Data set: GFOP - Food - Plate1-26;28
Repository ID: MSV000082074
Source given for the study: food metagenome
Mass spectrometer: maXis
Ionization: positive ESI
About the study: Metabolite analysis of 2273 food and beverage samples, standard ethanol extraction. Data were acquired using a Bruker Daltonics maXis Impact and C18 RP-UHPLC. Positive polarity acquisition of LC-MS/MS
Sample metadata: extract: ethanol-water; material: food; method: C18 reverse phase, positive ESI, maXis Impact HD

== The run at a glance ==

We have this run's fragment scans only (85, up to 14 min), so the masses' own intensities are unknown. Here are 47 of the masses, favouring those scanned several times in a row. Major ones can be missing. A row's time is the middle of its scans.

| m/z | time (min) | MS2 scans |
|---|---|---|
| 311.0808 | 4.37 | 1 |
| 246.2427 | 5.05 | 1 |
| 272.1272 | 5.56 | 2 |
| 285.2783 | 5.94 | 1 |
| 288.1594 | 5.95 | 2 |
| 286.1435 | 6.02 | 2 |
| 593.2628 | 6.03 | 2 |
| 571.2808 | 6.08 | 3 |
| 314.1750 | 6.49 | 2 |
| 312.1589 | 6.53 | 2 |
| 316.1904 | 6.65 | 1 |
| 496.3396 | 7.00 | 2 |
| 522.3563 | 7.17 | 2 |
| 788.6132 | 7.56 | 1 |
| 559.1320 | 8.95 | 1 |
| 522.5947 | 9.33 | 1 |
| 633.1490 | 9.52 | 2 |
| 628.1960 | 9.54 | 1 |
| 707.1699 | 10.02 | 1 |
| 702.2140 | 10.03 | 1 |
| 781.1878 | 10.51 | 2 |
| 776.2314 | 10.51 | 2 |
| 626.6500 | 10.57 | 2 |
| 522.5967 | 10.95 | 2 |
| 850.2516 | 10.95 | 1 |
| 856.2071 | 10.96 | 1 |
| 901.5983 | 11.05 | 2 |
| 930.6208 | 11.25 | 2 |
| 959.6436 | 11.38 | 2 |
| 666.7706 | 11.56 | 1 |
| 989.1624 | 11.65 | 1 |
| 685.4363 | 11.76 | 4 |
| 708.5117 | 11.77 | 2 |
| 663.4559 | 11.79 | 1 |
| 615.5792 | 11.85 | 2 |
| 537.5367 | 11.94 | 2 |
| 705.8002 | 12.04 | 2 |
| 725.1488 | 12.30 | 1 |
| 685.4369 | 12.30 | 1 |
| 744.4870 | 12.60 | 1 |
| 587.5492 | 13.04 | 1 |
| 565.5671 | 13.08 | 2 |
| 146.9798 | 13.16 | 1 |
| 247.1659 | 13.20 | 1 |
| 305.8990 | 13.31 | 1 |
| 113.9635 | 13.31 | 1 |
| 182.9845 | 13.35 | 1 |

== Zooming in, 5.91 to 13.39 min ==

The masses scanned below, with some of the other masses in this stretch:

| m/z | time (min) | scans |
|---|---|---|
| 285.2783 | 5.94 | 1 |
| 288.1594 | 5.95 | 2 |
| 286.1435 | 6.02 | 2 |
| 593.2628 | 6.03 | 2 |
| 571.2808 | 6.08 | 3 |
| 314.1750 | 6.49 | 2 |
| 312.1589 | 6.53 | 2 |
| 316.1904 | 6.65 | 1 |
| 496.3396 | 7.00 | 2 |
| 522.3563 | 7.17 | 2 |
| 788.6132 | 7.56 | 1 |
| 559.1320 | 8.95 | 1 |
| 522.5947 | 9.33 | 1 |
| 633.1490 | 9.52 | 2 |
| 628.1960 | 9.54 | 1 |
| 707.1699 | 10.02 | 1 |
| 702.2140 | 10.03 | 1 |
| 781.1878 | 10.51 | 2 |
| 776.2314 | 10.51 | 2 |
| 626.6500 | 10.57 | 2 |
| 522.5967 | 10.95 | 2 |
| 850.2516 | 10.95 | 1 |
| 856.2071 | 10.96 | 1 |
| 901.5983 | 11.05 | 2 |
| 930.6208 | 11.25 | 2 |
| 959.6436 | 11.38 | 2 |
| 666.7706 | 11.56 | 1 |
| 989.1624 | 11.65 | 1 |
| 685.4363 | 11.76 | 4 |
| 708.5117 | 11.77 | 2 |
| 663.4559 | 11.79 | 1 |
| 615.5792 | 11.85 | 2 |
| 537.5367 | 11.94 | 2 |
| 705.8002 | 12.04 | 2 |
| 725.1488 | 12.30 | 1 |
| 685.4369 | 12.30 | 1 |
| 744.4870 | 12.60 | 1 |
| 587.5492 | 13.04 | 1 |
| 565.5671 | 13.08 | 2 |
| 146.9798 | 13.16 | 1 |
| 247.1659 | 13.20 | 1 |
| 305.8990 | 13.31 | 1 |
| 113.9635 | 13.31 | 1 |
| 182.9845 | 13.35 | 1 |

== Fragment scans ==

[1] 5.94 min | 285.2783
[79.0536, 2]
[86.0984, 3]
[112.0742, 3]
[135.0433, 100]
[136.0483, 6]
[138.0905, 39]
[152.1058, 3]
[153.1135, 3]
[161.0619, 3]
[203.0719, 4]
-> Tentative composition C18H37O2+.

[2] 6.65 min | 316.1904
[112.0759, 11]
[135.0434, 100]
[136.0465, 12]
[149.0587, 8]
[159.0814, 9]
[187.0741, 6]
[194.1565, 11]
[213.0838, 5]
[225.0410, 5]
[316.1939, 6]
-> Likely piperettine, O=C(CCCCC=Cc1ccc2c(c1)OCO2)N1CCCCC1 (C19H25NO3, [M+H]+). Estimated probability 0.78. Likely class: Benzodioxoles.
Possible structures for C19H25NO3 [M+H]+ (probability): piperettine, O=C(CCCCC=Cc1ccc2c(c1)OCO2)N1CCCCC1: 78%; none of these: 22%
Assigned peaks: m/z 316.1939 C19H26NO3+ (precursor); m/z 187.0741 C12H11O2+; m/z 159.0814 C11H11O+; m/z 149.0587 C9H9O2+ from *C=Cc1ccc2c(c1)OCO2; m/z 135.0434 C8H7O2+; m/z 112.0759 C6H10NO+ from *C(=O)N1CCCCC1

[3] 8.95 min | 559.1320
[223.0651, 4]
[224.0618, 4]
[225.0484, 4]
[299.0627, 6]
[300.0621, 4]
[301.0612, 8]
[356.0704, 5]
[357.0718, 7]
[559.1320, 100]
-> Likely siloxane background ion. This scan alone may not settle the call. Estimated probability 0.93.

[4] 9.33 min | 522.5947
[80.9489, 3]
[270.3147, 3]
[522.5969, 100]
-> Tentative composition C36H76N+. This scan alone may not settle the call. Estimated probability 0.86.
Assigned peaks: m/z 522.5969 C36H76N+ (precursor); m/z 270.3147 C18H40N+

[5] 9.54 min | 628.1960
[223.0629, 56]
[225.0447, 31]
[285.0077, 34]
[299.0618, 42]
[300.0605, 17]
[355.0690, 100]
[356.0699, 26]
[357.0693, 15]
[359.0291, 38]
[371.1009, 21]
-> Likely siloxane background ion. Estimated probability 0.95.

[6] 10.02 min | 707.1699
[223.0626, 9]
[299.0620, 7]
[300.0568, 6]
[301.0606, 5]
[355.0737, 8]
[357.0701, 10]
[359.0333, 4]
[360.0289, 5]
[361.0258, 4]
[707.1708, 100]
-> Likely siloxane background ion. This scan alone may not settle the call. Estimated probability 0.93.

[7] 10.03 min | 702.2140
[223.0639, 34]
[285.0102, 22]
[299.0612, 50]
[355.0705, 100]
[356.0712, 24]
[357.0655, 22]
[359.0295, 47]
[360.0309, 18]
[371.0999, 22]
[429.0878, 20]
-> Likely siloxane background ion. Estimated probability 0.95.

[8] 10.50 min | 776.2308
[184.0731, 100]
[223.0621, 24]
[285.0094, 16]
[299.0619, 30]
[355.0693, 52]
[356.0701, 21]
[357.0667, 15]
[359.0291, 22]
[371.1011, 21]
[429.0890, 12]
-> Likely siloxane background ion. Estimated probability 0.95.

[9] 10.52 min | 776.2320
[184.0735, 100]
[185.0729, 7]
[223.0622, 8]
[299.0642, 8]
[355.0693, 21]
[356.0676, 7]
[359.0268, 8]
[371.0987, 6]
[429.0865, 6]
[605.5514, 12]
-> Likely siloxane background ion. This scan alone may not settle the call. Estimated probability 0.93.

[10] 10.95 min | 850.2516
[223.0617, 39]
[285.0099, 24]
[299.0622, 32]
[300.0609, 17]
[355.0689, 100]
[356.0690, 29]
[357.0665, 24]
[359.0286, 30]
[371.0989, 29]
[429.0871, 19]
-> Likely siloxane background ion. Estimated probability 0.95.

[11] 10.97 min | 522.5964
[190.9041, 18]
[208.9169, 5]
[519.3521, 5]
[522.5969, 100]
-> Ion formula C36H76N+; adduct and structure open.

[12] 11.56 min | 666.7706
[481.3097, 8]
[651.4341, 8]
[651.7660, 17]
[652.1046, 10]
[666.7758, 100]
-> Likely inorganic or metal-containing ion. This scan alone may not settle the call. Estimated probability 0.70.

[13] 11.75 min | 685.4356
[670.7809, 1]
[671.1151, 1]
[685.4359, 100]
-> Ion formula C42H63NaO4P+; adduct and structure open. This ion alone may not settle the call.

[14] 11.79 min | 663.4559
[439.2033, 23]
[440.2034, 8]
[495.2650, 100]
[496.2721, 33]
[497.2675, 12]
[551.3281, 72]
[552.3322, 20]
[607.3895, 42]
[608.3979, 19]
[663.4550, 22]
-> Neutral formula C42H63O4P ([M+H]+); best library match Tris(2,4-di-tert-butylphenyl)phosphate, SMILES CC(C)(C)c1ccc(OP(=O)(Oc2ccc(C(C)(C)C)cc2C(C)(C)C)Oc2ccc(C(C)(C)C)cc2C(C)(C)C)c(C(C)(C)C)c1. Isomers are not excluded. Belongs to Organic phosphoric acids and derivatives.
Assigned peaks: m/z 663.4550 C42H64O4P+ (precursor); m/z 608.3979 C38H57O4P+•; m/z 607.3895 C38H56O4P+; m/z 551.3281 C34H48O4P+; m/z 496.2721 C30H41O4P+•; m/z 495.2650 C30H40O4P+; m/z 439.2033 C26H32O4P+

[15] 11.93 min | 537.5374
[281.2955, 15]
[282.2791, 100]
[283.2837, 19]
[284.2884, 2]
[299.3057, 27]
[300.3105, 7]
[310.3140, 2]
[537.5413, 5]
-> Tentatively N-[2-(hexadecanoylamino)ethyl]hexadecanamide, CCCCCCCCCCCCCCCC(=O)NCCNC(=O)CCCCCCCCCCCCCCC or a related isomer (C34H68N2O2, [M+H]+). Estimated probability 0.68. Likely class: Fatty Acyls.
Assigned peaks: m/z 537.5413 C34H69N2O2+ (precursor); m/z 299.3057 C18H39N2O+; m/z 282.2791 C18H36NO+; m/z 281.2955 C18H37N2+

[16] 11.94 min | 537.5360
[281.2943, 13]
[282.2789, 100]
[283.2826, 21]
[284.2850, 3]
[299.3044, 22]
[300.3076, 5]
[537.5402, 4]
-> Tentatively N-[2-(hexadecanoylamino)ethyl]hexadecanamide, CCCCCCCCCCCCCCCC(=O)NCCNC(=O)CCCCCCCCCCCCCCC or a related isomer (C34H68N2O2, [M+H]+). Estimated probability 0.68. Likely class: Fatty Acyls.
Assigned peaks: m/z 537.5402 C34H69N2O2+ (precursor); m/z 299.3044 C18H39N2O+; m/z 282.2789 C18H36NO+; m/z 281.2943 C18H37N2+

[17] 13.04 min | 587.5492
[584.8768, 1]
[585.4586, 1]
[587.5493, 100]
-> Ion formula C36H72N2NaO2+; adduct and structure open. This ion alone may not settle the call.

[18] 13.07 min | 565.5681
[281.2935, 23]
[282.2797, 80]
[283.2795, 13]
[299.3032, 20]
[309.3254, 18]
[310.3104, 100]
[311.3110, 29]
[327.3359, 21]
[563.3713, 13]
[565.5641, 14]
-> Tentatively N-[2-(hexadecanoylamino)ethyl]octadecanamide, CCCCCCCCCCCCCCCCCC(=O)NCCNC(=O)CCCCCCCCCCCCCCC or a related isomer (C36H72N2O2, [M+H]+). Estimated probability 0.64. Likely class: Fatty Acyls.
Assigned peaks: m/z 565.5641 C36H73N2O2+ (precursor); m/z 327.3359 C20H43N2O+; m/z 310.3104 C20H40NO+; m/z 309.3254 C20H41N2+; m/z 282.2797 C18H36NO+; m/z 281.2935 C18H37N2+

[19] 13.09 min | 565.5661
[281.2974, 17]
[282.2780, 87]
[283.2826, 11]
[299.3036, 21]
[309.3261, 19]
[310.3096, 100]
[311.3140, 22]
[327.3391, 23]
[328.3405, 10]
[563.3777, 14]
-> Tentatively N-[2-(hexadecanoylamino)ethyl]octadecanamide, CCCCCCCCCCCCCCCCCC(=O)NCCNC(=O)CCCCCCCCCCCCCCC or a related isomer (C36H72N2O2, [M+H]+). Estimated probability 0.63. Likely class: Fatty Acyls.
Assigned peaks: m/z 327.3391 C20H43N2O+; m/z 310.3096 C20H40NO+; m/z 309.3261 C20H41N2+; m/z 299.3036 C18H39N2O+; m/z 282.2780 C18H36NO+

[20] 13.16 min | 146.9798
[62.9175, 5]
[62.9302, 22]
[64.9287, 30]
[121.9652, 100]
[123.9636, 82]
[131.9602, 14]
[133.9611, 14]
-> Likely inorganic or metal-containing ion. Estimated probability 0.80.

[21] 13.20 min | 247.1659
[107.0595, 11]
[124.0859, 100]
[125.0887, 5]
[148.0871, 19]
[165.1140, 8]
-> Tentative composition C12H19N6+. Estimated probability 0.74.
Assigned peaks: m/z 165.1140 C8H13N4+; m/z 148.0871 C8H10N3+; m/z 124.0859 C6H10N3+; m/z 107.0595 C6H7N2+

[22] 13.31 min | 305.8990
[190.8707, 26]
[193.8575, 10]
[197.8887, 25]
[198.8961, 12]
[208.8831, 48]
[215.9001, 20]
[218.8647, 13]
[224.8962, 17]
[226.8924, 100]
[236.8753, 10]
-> Likely inorganic or metal-containing ion. Estimated probability 0.80.

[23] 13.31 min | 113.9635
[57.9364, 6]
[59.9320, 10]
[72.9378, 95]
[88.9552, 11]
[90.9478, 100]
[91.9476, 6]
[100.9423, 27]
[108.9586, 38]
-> Likely inorganic or metal-containing ion. Estimated probability 0.80.

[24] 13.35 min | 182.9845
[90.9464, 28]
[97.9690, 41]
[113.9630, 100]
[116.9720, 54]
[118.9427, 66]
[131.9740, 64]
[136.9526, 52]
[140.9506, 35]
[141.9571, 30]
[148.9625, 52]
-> Likely inorganic or metal-containing ion. Estimated probability 0.80.

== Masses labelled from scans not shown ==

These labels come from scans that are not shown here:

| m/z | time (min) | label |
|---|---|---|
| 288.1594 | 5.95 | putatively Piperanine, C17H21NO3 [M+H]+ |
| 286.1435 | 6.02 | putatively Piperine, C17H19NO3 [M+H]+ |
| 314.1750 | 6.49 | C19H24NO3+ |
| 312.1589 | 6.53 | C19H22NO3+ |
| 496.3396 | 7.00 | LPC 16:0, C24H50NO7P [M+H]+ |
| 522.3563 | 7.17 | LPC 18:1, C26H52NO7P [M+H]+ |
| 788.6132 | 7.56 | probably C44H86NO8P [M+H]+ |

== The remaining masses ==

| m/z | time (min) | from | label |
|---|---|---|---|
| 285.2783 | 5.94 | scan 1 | tentatively C18H37O2+ |
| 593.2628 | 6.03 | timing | probably [2M+Na]+ of the molecule that gives 286.1435 (putatively Piperine) |
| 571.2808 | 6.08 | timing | probably [2M+H]+ of the molecule that gives 286.1435 (putatively Piperine) |
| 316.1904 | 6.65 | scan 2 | likely piperettine, C19H25NO3 [M+H]+ |
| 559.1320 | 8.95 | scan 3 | probably a siloxane background ion |
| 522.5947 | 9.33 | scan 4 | tentatively C36H76N+ |
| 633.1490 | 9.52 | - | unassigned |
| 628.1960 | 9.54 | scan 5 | probably a siloxane background ion |
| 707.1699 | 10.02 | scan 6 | probably a siloxane background ion |
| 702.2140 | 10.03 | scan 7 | probably a siloxane background ion |
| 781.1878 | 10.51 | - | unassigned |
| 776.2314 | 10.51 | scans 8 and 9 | probably a siloxane background ion |
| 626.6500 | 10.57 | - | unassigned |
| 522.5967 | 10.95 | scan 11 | probably C36H76N+ |
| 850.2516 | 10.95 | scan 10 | probably a siloxane background ion |
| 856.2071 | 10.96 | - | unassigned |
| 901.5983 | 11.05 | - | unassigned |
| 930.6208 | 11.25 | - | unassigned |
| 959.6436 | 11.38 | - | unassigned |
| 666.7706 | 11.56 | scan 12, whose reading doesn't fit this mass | unassigned |
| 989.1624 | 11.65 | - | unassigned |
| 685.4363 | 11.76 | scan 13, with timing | probably [M+Na]+ of the molecule that gives 663.4559 (putatively Tris(2,4-di-tert-butylphenyl)phosphate), usually a lab contaminant |
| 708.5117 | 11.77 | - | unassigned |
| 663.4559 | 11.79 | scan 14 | putatively Tris(2,4-di-tert-butylphenyl)phosphate, C42H63O4P [M+H]+, usually a lab contaminant |
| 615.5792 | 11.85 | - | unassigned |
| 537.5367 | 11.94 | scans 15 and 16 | tentatively N-[2-(hexadecanoylamino)ethyl]hexadecanamide or an isomer, C34H68N2O2 [M+H]+, usually a lab contaminant |
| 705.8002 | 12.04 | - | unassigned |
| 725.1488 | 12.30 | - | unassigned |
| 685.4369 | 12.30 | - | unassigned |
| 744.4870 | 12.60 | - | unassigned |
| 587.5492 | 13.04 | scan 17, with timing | probably [M+Na]+ of the molecule that gives 565.5671 (tentatively N-[2-(hexadecanoylamino)ethyl]octadecanamide or an isomer), usually a lab contaminant |
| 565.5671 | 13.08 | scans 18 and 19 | tentatively N-[2-(hexadecanoylamino)ethyl]octadecanamide or an isomer, C36H72N2O2 [M+H]+, usually a lab contaminant |
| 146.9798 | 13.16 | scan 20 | probably an inorganic or metal-containing ion |
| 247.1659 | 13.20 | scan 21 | tentatively C12H19N6+ |
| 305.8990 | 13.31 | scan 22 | probably an inorganic or metal-containing ion |
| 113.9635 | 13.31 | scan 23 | probably an inorganic or metal-containing ion |
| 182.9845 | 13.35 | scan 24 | probably an inorganic or metal-containing ion |

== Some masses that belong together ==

- At 6.02 min, 3 masses probably come from one molecule, putatively Piperine (C17H19NO3): 286.1435 [M+H]+, 571.2808 [2M+H]+ and 593.2628 [2M+Na]+.
- At 11.79 min, 2 masses probably come from one molecule, putatively Tris(2,4-di-tert-butylphenyl)phosphate (C42H63O4P), usually a lab contaminant: 663.4559 [M+H]+ and 685.4363 [M+Na]+.
- At 13.08 min, 2 masses probably come from one molecule, tentatively N-[2-(hexadecanoylamino)ethyl]octadecanamide or an isomer (C36H72N2O2), usually a lab contaminant: 565.5671 [M+H]+ and 587.5492 [M+Na]+.